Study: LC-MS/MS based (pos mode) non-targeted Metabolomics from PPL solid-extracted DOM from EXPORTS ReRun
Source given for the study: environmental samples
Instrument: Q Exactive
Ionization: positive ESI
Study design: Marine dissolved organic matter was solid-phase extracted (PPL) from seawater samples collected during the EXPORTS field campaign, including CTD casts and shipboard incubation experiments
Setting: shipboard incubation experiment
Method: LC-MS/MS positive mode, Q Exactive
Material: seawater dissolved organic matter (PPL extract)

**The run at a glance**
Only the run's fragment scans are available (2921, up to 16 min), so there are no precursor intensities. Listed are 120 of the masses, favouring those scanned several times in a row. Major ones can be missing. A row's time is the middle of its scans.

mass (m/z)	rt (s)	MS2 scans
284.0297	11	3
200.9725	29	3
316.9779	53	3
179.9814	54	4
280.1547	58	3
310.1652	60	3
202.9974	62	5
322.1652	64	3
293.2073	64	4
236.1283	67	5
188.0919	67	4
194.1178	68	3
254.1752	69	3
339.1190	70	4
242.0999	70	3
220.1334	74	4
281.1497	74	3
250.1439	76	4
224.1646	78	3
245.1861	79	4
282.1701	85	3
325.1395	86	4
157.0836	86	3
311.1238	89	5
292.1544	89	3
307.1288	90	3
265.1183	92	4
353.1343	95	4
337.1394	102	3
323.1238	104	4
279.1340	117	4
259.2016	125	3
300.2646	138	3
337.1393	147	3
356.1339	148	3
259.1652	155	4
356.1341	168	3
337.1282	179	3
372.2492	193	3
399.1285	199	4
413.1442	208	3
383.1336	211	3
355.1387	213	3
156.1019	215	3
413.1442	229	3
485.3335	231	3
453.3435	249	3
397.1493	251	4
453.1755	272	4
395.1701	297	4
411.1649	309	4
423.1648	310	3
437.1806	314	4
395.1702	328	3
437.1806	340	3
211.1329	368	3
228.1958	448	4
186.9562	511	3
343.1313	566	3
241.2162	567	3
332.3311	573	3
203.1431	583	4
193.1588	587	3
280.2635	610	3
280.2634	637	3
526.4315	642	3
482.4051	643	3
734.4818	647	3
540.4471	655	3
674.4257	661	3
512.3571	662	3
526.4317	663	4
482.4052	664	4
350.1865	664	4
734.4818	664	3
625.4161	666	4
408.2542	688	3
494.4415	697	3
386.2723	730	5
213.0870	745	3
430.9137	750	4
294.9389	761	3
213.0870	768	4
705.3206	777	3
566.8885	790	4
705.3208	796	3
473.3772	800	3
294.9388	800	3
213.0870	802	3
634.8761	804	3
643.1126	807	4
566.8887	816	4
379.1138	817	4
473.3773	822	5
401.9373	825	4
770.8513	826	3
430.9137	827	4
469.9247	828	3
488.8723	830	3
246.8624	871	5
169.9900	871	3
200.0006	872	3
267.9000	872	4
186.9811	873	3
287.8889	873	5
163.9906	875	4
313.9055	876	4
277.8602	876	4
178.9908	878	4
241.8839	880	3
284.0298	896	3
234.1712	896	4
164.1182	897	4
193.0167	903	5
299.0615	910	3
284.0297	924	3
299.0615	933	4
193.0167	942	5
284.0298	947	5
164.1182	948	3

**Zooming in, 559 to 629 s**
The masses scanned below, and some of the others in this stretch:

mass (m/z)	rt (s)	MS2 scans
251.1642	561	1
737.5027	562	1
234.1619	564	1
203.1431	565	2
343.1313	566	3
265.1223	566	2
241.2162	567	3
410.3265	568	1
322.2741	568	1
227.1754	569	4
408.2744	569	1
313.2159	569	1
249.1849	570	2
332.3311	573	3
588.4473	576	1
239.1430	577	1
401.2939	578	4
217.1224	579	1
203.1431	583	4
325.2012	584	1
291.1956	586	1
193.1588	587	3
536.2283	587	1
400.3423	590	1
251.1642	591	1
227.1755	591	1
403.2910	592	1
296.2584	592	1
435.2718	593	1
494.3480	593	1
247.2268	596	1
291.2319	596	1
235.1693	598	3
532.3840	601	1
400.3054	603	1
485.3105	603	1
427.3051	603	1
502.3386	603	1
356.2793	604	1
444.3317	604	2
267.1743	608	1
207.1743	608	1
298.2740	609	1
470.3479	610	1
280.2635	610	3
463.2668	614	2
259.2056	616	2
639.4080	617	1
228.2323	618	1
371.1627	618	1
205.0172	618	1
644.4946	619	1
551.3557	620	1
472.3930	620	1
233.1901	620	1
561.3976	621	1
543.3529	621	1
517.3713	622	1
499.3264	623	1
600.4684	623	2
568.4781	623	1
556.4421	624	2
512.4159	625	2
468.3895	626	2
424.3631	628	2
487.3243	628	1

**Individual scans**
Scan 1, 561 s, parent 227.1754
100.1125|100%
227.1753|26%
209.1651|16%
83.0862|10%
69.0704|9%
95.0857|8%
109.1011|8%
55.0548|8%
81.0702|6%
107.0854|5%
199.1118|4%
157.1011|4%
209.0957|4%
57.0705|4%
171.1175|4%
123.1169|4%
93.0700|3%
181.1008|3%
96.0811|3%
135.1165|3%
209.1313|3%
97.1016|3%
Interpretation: Ion formula probably C12H23N2O2+.
Peaks:
  55.0548: C4H7+
  69.0704: C5H9+
  81.0702: C6H9+
  83.0862: C6H11+
  95.0857: C7H11+
  100.1125: C6H14N+
  107.0854: C8H11+
  109.1011: C8H13+
  209.1651: C12H21N2O+ (H2O lost)
  227.1753: C12H23N2O2+ precursor

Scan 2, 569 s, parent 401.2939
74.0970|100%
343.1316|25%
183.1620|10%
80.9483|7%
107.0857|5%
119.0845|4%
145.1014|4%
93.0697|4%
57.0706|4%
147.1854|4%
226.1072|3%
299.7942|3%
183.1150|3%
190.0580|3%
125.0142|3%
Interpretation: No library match. No confident formula. Fragments with one fitting formula: 107.0857 C8H11+, 74.0970 C4H12N+.

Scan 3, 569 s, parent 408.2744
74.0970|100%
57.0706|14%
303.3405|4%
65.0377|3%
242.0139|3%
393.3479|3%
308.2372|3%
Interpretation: Ion formula probably C23H38NO5+. This scan alone may not settle the call.
Peaks:
  57.0706: C4H9+
  74.0970: C4H12N+

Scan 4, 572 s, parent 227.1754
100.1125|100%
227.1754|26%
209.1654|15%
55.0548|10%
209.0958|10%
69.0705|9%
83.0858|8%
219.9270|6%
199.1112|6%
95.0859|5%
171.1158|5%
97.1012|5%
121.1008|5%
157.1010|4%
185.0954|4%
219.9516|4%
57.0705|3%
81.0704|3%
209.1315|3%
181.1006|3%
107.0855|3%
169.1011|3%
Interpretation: Ion formula C12H23N2O2+; adduct and structure open.
Peaks:
  55.0548: C4H7+
  69.0705: C5H9+
  83.0858: C6H11+
  95.0859: C7H11+
  97.1012: C7H13+
  100.1125: C6H14N+
  121.1008: C9H13+
  209.1654: C12H21N2O+ (H2O lost)
  227.1754: C12H23N2O2+ precursor

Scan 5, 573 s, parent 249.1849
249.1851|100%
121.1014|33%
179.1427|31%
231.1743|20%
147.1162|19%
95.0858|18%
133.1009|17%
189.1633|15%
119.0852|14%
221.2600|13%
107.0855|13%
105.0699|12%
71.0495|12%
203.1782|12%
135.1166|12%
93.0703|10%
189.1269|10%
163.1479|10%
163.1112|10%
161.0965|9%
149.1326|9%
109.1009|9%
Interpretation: Ion formula C16H25O2+; adduct and structure open.
Peaks:
  71.0495: C4H7O+
  93.0703: C7H9+
  95.0858: C7H11+
  105.0699: C8H9+
  107.0855: C8H11+
  109.1009: C8H13+
  119.0852: C9H11+
  121.1014: C9H13+
  133.1009: C10H13+
  135.1166: C10H15+
  147.1162: C11H15+
  149.1326: C11H17+
  161.0965: C11H13O+ (C5H12O lost)
  163.1112: C11H15O+ (C5H10O lost)
  163.1479: C12H19+ (C4H6O2 lost)
  179.1427: C12H19O+ (C4H6O lost)
  189.1269: C13H17O+ (C3H8O lost)
  231.1743: C16H23O+ (H2O lost)
  249.1851: C16H25O2+ precursor

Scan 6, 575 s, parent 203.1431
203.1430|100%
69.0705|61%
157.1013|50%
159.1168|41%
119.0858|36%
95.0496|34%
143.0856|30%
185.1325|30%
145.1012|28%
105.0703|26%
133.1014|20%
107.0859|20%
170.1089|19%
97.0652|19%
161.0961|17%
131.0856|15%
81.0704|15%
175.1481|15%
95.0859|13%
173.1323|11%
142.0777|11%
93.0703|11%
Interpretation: Ion formula C14H19O+; adduct and structure open.
Peaks:
  69.0705: C5H9+
  81.0704: C6H9+
  93.0703: C7H9+
  95.0496: C6H7O+
  95.0859: C7H11+
  97.0652: C6H9O+
  105.0703: C8H9+ (C6H10O lost)
  107.0859: C8H11+ (C6H8O lost)
  119.0858: C9H11+ (C5H8O lost)
  131.0856: C10H11+ (C4H8O lost)
  133.1014: C10H13+ (C4H6O lost)
  142.0777: C11H10+•
  143.0856: C11H11+ (C3H8O lost)
  145.1012: C11H13+ (C3H6O lost)
  157.1013: C12H13+ (C2H6O lost)
  159.1168: C12H15+ (C2H4O lost)
  161.0961: C11H13O+ (C3H6 lost)
  170.1089: C13H14+•
  173.1323: C13H17+ (CH2O lost)
  175.1481: C13H19+ (CO lost)
  185.1325: C14H17+ (H2O lost)
  203.1430: C14H19O+ precursor

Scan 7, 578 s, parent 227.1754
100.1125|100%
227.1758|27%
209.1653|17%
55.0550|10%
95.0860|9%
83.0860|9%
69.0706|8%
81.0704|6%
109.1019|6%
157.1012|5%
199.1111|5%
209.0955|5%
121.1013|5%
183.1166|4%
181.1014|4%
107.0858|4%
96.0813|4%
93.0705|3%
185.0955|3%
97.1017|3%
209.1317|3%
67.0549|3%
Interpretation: Ion formula C12H23N2O2+; adduct and structure open.
Peaks:
  55.0550: C4H7+
  69.0706: C5H9+
  81.0704: C6H9+
  83.0860: C6H11+
  95.0860: C7H11+
  100.1125: C6H14N+
  107.0858: C8H11+
  109.1019: C8H13+
  121.1013: C9H13+
  209.1653: C12H21N2O+ (H2O lost)
  227.1758: C12H23N2O2+ precursor

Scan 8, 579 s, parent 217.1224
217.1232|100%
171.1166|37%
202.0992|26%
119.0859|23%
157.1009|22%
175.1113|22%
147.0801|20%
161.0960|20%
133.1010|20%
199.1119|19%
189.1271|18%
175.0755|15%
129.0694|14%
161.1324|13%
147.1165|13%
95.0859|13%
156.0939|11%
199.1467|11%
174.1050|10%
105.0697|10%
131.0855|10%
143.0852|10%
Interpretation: Ion formula C14H17O2+; adduct and structure open.
Peaks:
  95.0859: C7H11+
  105.0697: C8H9+
  119.0859: C9H11+ (C5H6O2 lost)
  129.0694: C10H9+ (C4H8O2 lost)
  131.0855: C10H11+ (C4H6O2 lost)
  133.1010: C10H13+ (C4H4O2 lost)
  143.0852: C11H11+ (C3H6O2 lost)
  147.0801: C10H11O+ (C4H6O lost)
  147.1165: C11H15+ (C3H2O2 lost)
  156.0939: C12H12+•
  157.1009: C12H13+ (C2H4O2 lost)
  161.0960: C11H13O+ (C3H4O lost)
  161.1324: C12H17+ (C2O2 lost)
  171.1166: C13H15+ (CH2O2 lost)
  174.1050: C12H14O+•
  175.0755: C11H11O2+ (C3H6 lost)
  175.1113: C12H15O+ (C2H2O lost)
  189.1271: C13H17O+ (CO lost)
  199.1119: C14H15O+ (H2O lost)
  202.0992: C13H14O2+•
  217.1232: C14H17O2+ precursor

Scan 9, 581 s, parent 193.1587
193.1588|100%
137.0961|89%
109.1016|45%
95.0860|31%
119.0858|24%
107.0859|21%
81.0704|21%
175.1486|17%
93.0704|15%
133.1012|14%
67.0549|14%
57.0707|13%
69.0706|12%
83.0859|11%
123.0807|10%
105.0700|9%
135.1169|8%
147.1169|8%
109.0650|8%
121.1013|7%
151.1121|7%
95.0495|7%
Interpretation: C13H21O+; most likely C13H20O as [M+H]+. No structure assigned.
Peaks:
  57.0707: C4H9+
  67.0549: C5H7+
  69.0706: C5H9+
  81.0704: C6H9+
  83.0859: C6H11+
  93.0704: C7H9+
  95.0495: C6H7O+ (C7H14 lost)
  95.0860: C7H11+ (C6H10O lost)
  105.0700: C8H9+ (C5H12O lost)
  107.0859: C8H11+ (C5H10O lost)
  109.0650: C7H9O+ (C6H12 lost)
  109.1016: C8H13+ (C5H8O lost)
  119.0858: C9H11+ (C4H10O lost)
  121.1013: C9H13+ (C4H8O lost)
  123.0807: C8H11O+ (C5H10 lost)
  133.1012: C10H13+ (C3H8O lost)
  135.1169: C10H15+ (C3H6O lost)
  137.0961: C9H13O+ (C4H8 lost)
  147.1169: C11H15+ (C2H6O lost)
  151.1121: C10H15O+ (C3H6 lost)
  175.1486: C13H19+ (H2O lost)
  193.1588: C13H21O+ precursor
Chance of each structure for C13H20O [M+H]+:
  beta-ionone, CC(=O)C=CC1=C(C)CCCC1(C)C 0.29
  2-methyl-3-(2,6,6-trimethylcyclohex-2-en-1-yl)prop-2-enal, CC(C=O)=CC1C(C)=CCCC1(C)C 0.04
  3a,6-dimethyl-6a-propan-2-yl-3,4-dihydro-1H-pentalen-2-one, CC1=CCC2(C)CC(=O)CC12C(C)C 0.04
  CC(C)=C1CCC2(C)CC(=O)CC12C 0.03
  something else 0.60

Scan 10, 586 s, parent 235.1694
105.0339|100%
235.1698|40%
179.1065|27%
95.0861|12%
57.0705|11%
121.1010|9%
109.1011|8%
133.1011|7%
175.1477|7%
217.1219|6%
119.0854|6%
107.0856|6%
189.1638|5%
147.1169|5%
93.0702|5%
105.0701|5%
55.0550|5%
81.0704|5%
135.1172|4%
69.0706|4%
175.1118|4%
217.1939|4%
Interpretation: Ion formula C15H23O2+; adduct and structure open.
Peaks:
  55.0550: C4H7+
  57.0705: C4H9+
  81.0704: C6H9+
  93.0702: C7H9+
  95.0861: C7H11+
  105.0339: C7H5O+
  105.0701: C8H9+
  107.0856: C8H11+
  109.1011: C8H13+
  119.0854: C9H11+
  121.1010: C9H13+
  133.1011: C10H13+
  135.1172: C10H15+
  147.1169: C11H15+ (C4H8O2 lost)
  175.1477: C13H19+ (C2H4O2 lost)
  179.1065: C11H15O2+ (C4H8 lost)
  189.1638: C14H21+ (CH2O2 lost)
  235.1698: C15H23O2+ precursor

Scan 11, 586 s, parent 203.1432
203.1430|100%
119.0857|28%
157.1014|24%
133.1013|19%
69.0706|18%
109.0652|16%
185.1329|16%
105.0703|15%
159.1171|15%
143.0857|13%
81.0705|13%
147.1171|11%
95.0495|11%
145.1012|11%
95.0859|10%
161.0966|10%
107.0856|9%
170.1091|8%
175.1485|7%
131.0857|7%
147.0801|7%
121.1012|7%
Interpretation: Ion formula C14H19O+; adduct and structure open.
Peaks:
  69.0706: C5H9+
  81.0705: C6H9+
  95.0495: C6H7O+
  95.0859: C7H11+
  105.0703: C8H9+ (C6H10O lost)
  107.0856: C8H11+ (C6H8O lost)
  109.0652: C7H9O+ (C7H10 lost)
  119.0857: C9H11+ (C5H8O lost)
  121.1012: C9H13+ (C5H6O lost)
  131.0857: C10H11+ (C4H8O lost)
  133.1013: C10H13+ (C4H6O lost)
  143.0857: C11H11+ (C3H8O lost)
  145.1012: C11H13+ (C3H6O lost)
  147.0801: C10H11O+ (C4H8 lost)
  147.1171: C11H15+ (C3H4O lost)
  157.1014: C12H13+ (C2H6O lost)
  159.1171: C12H15+ (C2H4O lost)
  161.0966: C11H13O+ (C3H6 lost)
  170.1091: C13H14+•
  175.1485: C13H19+ (CO lost)
  185.1329: C14H17+ (H2O lost)
  203.1430: C14H19O+ precursor

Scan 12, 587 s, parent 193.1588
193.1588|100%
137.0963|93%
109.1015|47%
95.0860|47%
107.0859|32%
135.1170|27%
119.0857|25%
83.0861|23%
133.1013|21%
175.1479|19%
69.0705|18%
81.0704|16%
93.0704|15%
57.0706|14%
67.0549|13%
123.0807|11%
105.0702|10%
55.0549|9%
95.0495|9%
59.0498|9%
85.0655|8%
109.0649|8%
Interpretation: C13H21O+; most likely C13H20O as [M+H]+. No structure assigned.
Peaks:
  55.0549: C4H7+
  57.0706: C4H9+
  59.0498: C3H7O+
  67.0549: C5H7+
  69.0705: C5H9+
  81.0704: C6H9+
  83.0861: C6H11+
  85.0655: C5H9O+
  93.0704: C7H9+
  95.0495: C6H7O+ (C7H14 lost)
  95.0860: C7H11+ (C6H10O lost)
  105.0702: C8H9+ (C5H12O lost)
  107.0859: C8H11+ (C5H10O lost)
  109.0649: C7H9O+ (C6H12 lost)
  109.1015: C8H13+ (C5H8O lost)
  119.0857: C9H11+ (C4H10O lost)
  123.0807: C8H11O+ (C5H10 lost)
  133.1013: C10H13+ (C3H8O lost)
  135.1170: C10H15+ (C3H6O lost)
  137.0963: C9H13O+ (C4H8 lost)
  175.1479: C13H19+ (H2O lost)
  193.1588: C13H21O+ precursor
Chance of each structure for C13H20O [M+H]+:
  beta-ionone, CC(=O)C=CC1=C(C)CCCC1(C)C 0.29
  2-methyl-3-(2,6,6-trimethylcyclohex-2-en-1-yl)prop-2-enal, CC(C=O)=CC1C(C)=CCCC1(C)C 0.04
  3a,6-dimethyl-6a-propan-2-yl-3,4-dihydro-1H-pentalen-2-one, CC1=CCC2(C)CC(=O)CC12C(C)C 0.04
  CC(C)=C1CCC2(C)CC(=O)CC12C 0.03
  something else 0.60

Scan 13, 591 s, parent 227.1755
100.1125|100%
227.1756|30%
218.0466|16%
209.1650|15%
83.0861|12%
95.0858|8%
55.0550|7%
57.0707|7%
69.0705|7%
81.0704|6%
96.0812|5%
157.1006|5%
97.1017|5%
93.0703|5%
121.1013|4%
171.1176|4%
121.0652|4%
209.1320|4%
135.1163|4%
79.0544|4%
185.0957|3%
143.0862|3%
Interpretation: Ion formula probably C12H23N2O2+.
Peaks:
  55.0550: C4H7+
  57.0707: C4H9+
  69.0705: C5H9+
  81.0704: C6H9+
  83.0861: C6H11+
  93.0703: C7H9+
  95.0858: C7H11+
  96.0812: C6H10N+
  97.1017: C7H13+
  100.1125: C6H14N+
  121.0652: C8H9O+
  121.1013: C9H13+
  209.1650: C12H21N2O+ (H2O lost)
  227.1756: C12H23N2O2+ precursor

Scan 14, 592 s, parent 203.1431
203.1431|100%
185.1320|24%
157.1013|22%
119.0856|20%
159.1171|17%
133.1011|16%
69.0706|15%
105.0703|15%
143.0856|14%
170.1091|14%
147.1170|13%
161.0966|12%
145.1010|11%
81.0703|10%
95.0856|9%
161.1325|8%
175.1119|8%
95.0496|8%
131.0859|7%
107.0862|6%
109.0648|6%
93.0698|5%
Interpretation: Ion formula C14H19O+; adduct and structure open.
Peaks:
  69.0706: C5H9+
  81.0703: C6H9+
  93.0698: C7H9+
  95.0496: C6H7O+
  95.0856: C7H11+
  105.0703: C8H9+ (C6H10O lost)
  107.0862: C8H11+ (C6H8O lost)
  109.0648: C7H9O+ (C7H10 lost)
  119.0856: C9H11+ (C5H8O lost)
  131.0859: C10H11+ (C4H8O lost)
  133.1011: C10H13+ (C4H6O lost)
  143.0856: C11H11+ (C3H8O lost)
  145.1010: C11H13+ (C3H6O lost)
  147.1170: C11H15+ (C3H4O lost)
  157.1013: C12H13+ (C2H6O lost)
  159.1171: C12H15+ (C2H4O lost)
  161.0966: C11H13O+ (C3H6 lost)
  161.1325: C12H17+ (C2H2O lost)
  170.1091: C13H14+•
  175.1119: C12H15O+ (C2H4 lost)
  185.1320: C14H17+ (H2O lost)
  203.1431: C14H19O+ precursor

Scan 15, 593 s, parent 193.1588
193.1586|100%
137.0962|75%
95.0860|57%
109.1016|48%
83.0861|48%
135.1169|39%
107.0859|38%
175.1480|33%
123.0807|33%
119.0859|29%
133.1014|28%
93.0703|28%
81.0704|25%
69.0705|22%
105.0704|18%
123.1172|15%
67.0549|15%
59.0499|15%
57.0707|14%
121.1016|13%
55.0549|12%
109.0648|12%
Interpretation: C13H21O+; most likely C13H20O as [M+H]+. No structure assigned.
Peaks:
  55.0549: C4H7+
  57.0707: C4H9+
  59.0499: C3H7O+
  67.0549: C5H7+
  69.0705: C5H9+
  81.0704: C6H9+
  83.0861: C6H11+
  93.0703: C7H9+
  95.0860: C7H11+ (C6H10O lost)
  105.0704: C8H9+ (C5H12O lost)
  107.0859: C8H11+ (C5H10O lost)
  109.0648: C7H9O+ (C6H12 lost)
  109.1016: C8H13+ (C5H8O lost)
  119.0859: C9H11+ (C4H10O lost)
  121.1016: C9H13+ (C4H8O lost)
  123.0807: C8H11O+ (C5H10 lost)
  123.1172: C9H15+ (C4H6O lost)
  133.1014: C10H13+ (C3H8O lost)
  135.1169: C10H15+ (C3H6O lost)
  137.0962: C9H13O+ (C4H8 lost)
  175.1480: C13H19+ (H2O lost)
  193.1586: C13H21O+ precursor
Chance of each structure for C13H20O [M+H]+:
  beta-ionone, CC(=O)C=CC1=C(C)CCCC1(C)C 0.29
  2-methyl-3-(2,6,6-trimethylcyclohex-2-en-1-yl)prop-2-enal, CC(C=O)=CC1C(C)=CCCC1(C)C 0.04
  3a,6-dimethyl-6a-propan-2-yl-3,4-dihydro-1H-pentalen-2-one, CC1=CCC2(C)CC(=O)CC12C(C)C 0.04
  CC(C)=C1CCC2(C)CC(=O)CC12C 0.03
  something else 0.60

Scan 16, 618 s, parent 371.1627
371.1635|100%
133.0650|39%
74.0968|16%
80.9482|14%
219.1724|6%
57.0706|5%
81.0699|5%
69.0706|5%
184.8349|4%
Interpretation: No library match. No confident formula. Fragments with one fitting formula: 81.0699 C6H9+, 74.0968 C4H12N+.

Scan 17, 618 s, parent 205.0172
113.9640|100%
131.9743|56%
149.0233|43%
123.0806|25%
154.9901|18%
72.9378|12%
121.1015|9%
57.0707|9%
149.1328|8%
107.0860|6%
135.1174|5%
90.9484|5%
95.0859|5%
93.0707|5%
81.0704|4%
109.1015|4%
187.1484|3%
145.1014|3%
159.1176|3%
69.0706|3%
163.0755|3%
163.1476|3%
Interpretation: Likely inorganic or metal-containing ion.

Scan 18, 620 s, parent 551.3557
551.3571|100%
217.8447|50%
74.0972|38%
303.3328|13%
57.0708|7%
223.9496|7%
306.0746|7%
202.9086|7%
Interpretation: Ion formula probably C29H52NaO8+. Another ion of the same compound would help confirm this.

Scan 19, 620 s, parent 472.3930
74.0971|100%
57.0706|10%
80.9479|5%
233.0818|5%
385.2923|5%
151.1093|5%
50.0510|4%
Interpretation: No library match. Formula candidates: C34H50N+, score 0.31. Fragments with one fitting formula: 74.0971 C4H12N+.

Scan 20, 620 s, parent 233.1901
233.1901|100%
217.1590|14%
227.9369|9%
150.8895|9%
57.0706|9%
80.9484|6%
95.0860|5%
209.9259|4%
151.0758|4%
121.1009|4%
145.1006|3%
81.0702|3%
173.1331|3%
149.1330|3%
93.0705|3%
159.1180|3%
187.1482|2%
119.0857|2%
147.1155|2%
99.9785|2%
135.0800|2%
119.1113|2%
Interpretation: Ion formula probably C16H25O+.
Peaks:
  57.0706: C4H9+
  81.0702: C6H9+
  93.0705: C7H9+
  95.0860: C7H11+
  119.0857: C9H11+
  121.1009: C9H13+
  135.0800: C9H11O+ (C7H14 lost)
  145.1006: C11H13+ (C5H12O lost)
  149.1330: C11H17+ (C5H8O lost)
  159.1180: C12H15+ (C4H10O lost)
  173.1331: C13H17+ (C3H8O lost)
  187.1482: C14H19+ (C2H6O lost)
  217.1590: C15H21O+ (CH4 lost)
  233.1901: C16H25O+ precursor

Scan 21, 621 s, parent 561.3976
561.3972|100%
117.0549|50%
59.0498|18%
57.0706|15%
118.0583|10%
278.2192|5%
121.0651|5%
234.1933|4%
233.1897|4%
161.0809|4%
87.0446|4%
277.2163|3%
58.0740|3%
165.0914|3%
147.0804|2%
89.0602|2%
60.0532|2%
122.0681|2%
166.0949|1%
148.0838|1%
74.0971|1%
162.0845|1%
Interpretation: Tentatively Octaethylene glycol monododecyl ether, CCCCCCCCCCCCOCCOCCOCCOCCOCCOCCOCCOCCO or a related isomer (C28H58O9, [M+Na]+). Another ion of the same compound would help confirm this.
Peaks:
  57.0706: C4H9+
  59.0498: C3H7O+
  87.0446: C4H7O2+
  89.0602: C4H9O2+
  117.0549: C5H9O3+
  121.0651: C8H9O+
  147.0804: C10H11O+
  161.0809: C7H13O4+
  165.0914: C10H13O2+
  233.1897: C16H25O+
  277.2163: C18H29O2+
  561.3972: C28H58NaO9+ precursor

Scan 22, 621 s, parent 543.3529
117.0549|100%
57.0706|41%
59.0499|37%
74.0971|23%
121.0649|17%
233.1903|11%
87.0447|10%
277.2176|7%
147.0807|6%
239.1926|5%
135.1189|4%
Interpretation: Tentatively CCCCCCCCc1ccc(OCCOCCOCCOCCOCCOCCOCC(=O)OC)cc1 or a related isomer (C29H50O9, [M+H]+). Likely class: Phenol ethers.
Peaks:
  57.0706: C4H9+
  59.0499: C3H7O+
  87.0447: C4H7O2+
  117.0549: C5H9O3+
  121.0649: C8H9O+
  147.0807: C10H11O+
  233.1903: C16H25O+
  277.2176: C18H29O2+
Chance of each structure for C29H50O9 [M+H]+:
  CCCCCCCCc1ccc(OCCOCCOCCOCCOCCOCCOCC(=O)OC)cc1 0.18
  something else 0.82

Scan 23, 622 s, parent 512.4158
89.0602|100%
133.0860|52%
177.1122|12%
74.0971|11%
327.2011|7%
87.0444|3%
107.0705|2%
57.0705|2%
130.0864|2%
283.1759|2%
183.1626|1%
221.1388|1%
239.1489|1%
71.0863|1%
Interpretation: Tentatively Dodecylheptaglycol, CCCCCCCCCCCCOCCOCCOCCOCCOCCOCCOCCO or a related isomer (C26H54O8, [M+NH4]+).
Peaks:
  89.0602: C4H9O2+
  133.0860: C6H13O3+
  177.1122: C8H17O4+

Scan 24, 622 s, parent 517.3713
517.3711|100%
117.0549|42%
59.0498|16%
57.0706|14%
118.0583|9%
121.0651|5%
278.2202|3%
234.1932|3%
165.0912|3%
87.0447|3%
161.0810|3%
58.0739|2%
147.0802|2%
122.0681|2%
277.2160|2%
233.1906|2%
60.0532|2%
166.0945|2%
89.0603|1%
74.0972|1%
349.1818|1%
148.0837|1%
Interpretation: Elutes with scan 23, and the two masses fit one molecule, C26H54O8, as [M+NH4]+ there and [M+Na]+ here. Tentatively Dodecylheptaglycol, CCCCCCCCCCCCOCCOCCOCCOCCOCCOCCOCCO or a related isomer (C26H54O8, [M+Na]+). Likely class: Organooxygen compounds. Another ion of the same compound would help confirm this.
Peaks:
  57.0706: C4H9+
  59.0498: C3H7O+
  87.0447: C4H7O2+
  117.0549: C5H9O3+
  121.0651: C8H9O+
  147.0802: C10H11O+
  161.0810: C7H13O4+
  165.0912: C10H13O2+
  233.1906: C16H25O+
  277.2160: C18H29O2+
  517.3711: C26H54NaO8+ precursor

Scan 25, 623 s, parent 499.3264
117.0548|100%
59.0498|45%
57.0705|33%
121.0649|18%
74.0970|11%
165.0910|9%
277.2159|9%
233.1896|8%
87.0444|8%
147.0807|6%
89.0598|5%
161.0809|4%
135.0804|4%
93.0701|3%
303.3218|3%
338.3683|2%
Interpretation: Tentatively CCCCCCCCc1ccc(OCCOCCOCCOCCOCCOCC(=O)OC)cc1 or a related isomer (C27H46O8, [M+H]+).
Peaks:
  57.0705: C4H9+
  59.0498: C3H7O+
  87.0444: C4H7O2+
  117.0548: C5H9O3+
  121.0649: C8H9O+
  135.0804: C9H11O+
  147.0807: C10H11O+
  161.0809: C7H13O4+
  165.0910: C10H13O2+
Chance of each structure for C27H46O8 [M+H]+:
  CCCCCCCCc1ccc(OCCOCCOCCOCCOCCOCC(=O)OC)cc1 0.29
  COC(=O)COCCOCCOCCOCCOCCOc1ccc(C(C)(C)CC(C)(C)C)cc1 (in silico) 0.04
  something else 0.67

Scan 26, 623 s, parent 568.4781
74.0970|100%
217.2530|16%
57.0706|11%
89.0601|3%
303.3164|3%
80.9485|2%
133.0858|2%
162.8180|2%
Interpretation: Ion formula probably C30H66NO8+. Likely class: Organooxygen compounds. This scan alone may not settle the call.
Peaks:
  57.0706: C4H9+

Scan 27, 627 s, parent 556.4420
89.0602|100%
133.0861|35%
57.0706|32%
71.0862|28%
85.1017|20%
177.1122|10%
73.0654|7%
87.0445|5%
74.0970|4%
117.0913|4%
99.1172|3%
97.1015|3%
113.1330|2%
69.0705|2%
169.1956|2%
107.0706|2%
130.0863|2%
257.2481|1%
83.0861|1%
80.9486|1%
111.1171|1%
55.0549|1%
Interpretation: Elutes with scan 21, and the two masses fit one molecule, C28H58O9, as [M+Na]+ there and [M+NH4]+ here. [M+NH4]+ of C28H58O9; probably Octaethylene glycol monododecyl ether, CCCCCCCCCCCCOCCOCCOCCOCCOCCOCCOCCOCCO or a near isomer. Likely class: Organooxygen compounds.
Peaks:
  57.0706: C4H9+
  71.0862: C5H11+
  73.0654: C4H9O+
  85.1017: C6H13+
  87.0445: C4H7O2+
  89.0602: C4H9O2+
  133.0861: C6H13O3+
  177.1122: C8H17O4+

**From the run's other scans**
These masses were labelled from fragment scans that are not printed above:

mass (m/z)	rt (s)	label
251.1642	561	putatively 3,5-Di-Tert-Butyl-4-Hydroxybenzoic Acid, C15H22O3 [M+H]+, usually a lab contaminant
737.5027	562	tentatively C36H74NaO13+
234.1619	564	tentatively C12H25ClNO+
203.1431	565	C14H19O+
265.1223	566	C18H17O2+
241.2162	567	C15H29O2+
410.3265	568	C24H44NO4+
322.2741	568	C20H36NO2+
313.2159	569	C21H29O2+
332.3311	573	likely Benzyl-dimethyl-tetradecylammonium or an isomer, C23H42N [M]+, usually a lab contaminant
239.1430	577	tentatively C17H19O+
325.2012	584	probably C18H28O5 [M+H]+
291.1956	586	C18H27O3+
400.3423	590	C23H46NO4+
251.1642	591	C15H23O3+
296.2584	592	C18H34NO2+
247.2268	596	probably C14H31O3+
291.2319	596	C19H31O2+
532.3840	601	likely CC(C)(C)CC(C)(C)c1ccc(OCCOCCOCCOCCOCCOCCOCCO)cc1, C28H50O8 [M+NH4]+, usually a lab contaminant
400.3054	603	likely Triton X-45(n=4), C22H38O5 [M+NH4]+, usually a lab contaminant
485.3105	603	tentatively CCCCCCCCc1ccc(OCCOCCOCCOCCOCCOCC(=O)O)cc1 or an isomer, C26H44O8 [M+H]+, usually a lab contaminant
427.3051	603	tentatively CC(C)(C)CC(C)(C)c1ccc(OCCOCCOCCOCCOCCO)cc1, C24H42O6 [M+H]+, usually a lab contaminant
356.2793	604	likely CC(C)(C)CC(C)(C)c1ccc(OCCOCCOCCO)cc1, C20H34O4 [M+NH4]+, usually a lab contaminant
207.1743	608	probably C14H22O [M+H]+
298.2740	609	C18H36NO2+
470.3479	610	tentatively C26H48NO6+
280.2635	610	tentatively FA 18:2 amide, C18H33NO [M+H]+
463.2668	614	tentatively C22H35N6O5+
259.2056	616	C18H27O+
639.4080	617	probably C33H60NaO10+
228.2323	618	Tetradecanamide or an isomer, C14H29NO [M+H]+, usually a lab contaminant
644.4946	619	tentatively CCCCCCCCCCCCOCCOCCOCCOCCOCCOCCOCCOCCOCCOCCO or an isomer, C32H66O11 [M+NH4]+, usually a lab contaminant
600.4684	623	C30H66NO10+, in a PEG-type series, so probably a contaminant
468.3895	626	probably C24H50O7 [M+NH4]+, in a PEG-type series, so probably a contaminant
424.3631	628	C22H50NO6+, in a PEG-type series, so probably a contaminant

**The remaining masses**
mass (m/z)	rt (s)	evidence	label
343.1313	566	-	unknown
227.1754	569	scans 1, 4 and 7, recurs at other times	tentatively C12H23N2O2+ (perhaps background, or a peak's tail)
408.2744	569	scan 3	tentatively C23H38NO5+
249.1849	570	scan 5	C16H25O2+
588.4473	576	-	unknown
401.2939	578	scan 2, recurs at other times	unknown (perhaps background, or a peak's tail)
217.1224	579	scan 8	C14H17O2+
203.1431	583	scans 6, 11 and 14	C14H19O+
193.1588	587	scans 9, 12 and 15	probably C13H20O [M+H]+
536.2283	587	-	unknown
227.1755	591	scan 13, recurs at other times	tentatively C12H23N2O2+ (perhaps background, or a peak's tail)
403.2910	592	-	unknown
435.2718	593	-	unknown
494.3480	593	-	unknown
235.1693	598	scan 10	C15H23O2+
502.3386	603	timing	probably [M+NH4]+ of the molecule that gives 485.3105 (tentatively CCCCCCCCc1ccc(OCCOCCOCCOCCOCCOCC(=O)O)cc1 or an isomer), usually a lab contaminant
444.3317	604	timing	probably [M+NH4]+ of the molecule that gives 427.3051 (tentatively CC(C)(C)CC(C)(C)c1ccc(OCCOCCOCCOCCOCCO)cc1), usually a lab contaminant
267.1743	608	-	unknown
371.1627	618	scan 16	unknown
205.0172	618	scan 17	probably an inorganic or metal-containing ion
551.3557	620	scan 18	tentatively C29H52NaO8+
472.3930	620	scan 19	unknown
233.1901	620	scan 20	tentatively C16H25O+
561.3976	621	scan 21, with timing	probably [M+Na]+ of the molecule that gives 556.4421 (likely Octaethylene glycol monododecyl ether or an isomer), usually a lab contaminant
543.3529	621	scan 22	tentatively CCCCCCCCc1ccc(OCCOCCOCCOCCOCCOCCOCC(=O)OC)cc1 or an isomer, C29H50O9 [M+H]+, usually a lab contaminant
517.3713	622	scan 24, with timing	probably [M+Na]+ of the molecule that gives 512.4159 (tentatively Dodecylheptaglycol or an isomer), usually a lab contaminant
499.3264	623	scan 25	tentatively CCCCCCCCc1ccc(OCCOCCOCCOCCOCCOCC(=O)OC)cc1 or an isomer, C27H46O8 [M+H]+, usually a lab contaminant
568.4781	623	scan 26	tentatively C30H66NO8+
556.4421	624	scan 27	likely Octaethylene glycol monododecyl ether or an isomer, C28H58O9 [M+NH4]+, usually a lab contaminant
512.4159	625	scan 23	tentatively Dodecylheptaglycol or an isomer, C26H54O8 [M+NH4]+, usually a lab contaminant
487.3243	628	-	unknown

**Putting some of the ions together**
- At 603 s, 2 masses probably come from one molecule, tentatively CCCCCCCCc1ccc(OCCOCCOCCOCCOCCOCC(=O)O)cc1 or an isomer (C26H44O8), usually a lab contaminant: 485.3105 [M+H]+ and 502.3386 [M+NH4]+.
- At 603 s, 2 masses probably come from one molecule, tentatively CC(C)(C)CC(C)(C)c1ccc(OCCOCCOCCOCCOCCO)cc1 (C24H42O6), usually a lab contaminant: 427.3051 [M+H]+ and 444.3317 [M+NH4]+.
- At 624 s, 2 masses probably come from one molecule, likely Octaethylene glycol monododecyl ether or an isomer (C28H58O9), usually a lab contaminant: 556.4421 [M+NH4]+ and 561.3976 [M+Na]+.
- At 625 s, 2 masses probably come from one molecule, tentatively Dodecylheptaglycol or an isomer (C26H54O8), usually a lab contaminant: 512.4159 [M+NH4]+ and 517.3713 [M+Na]+.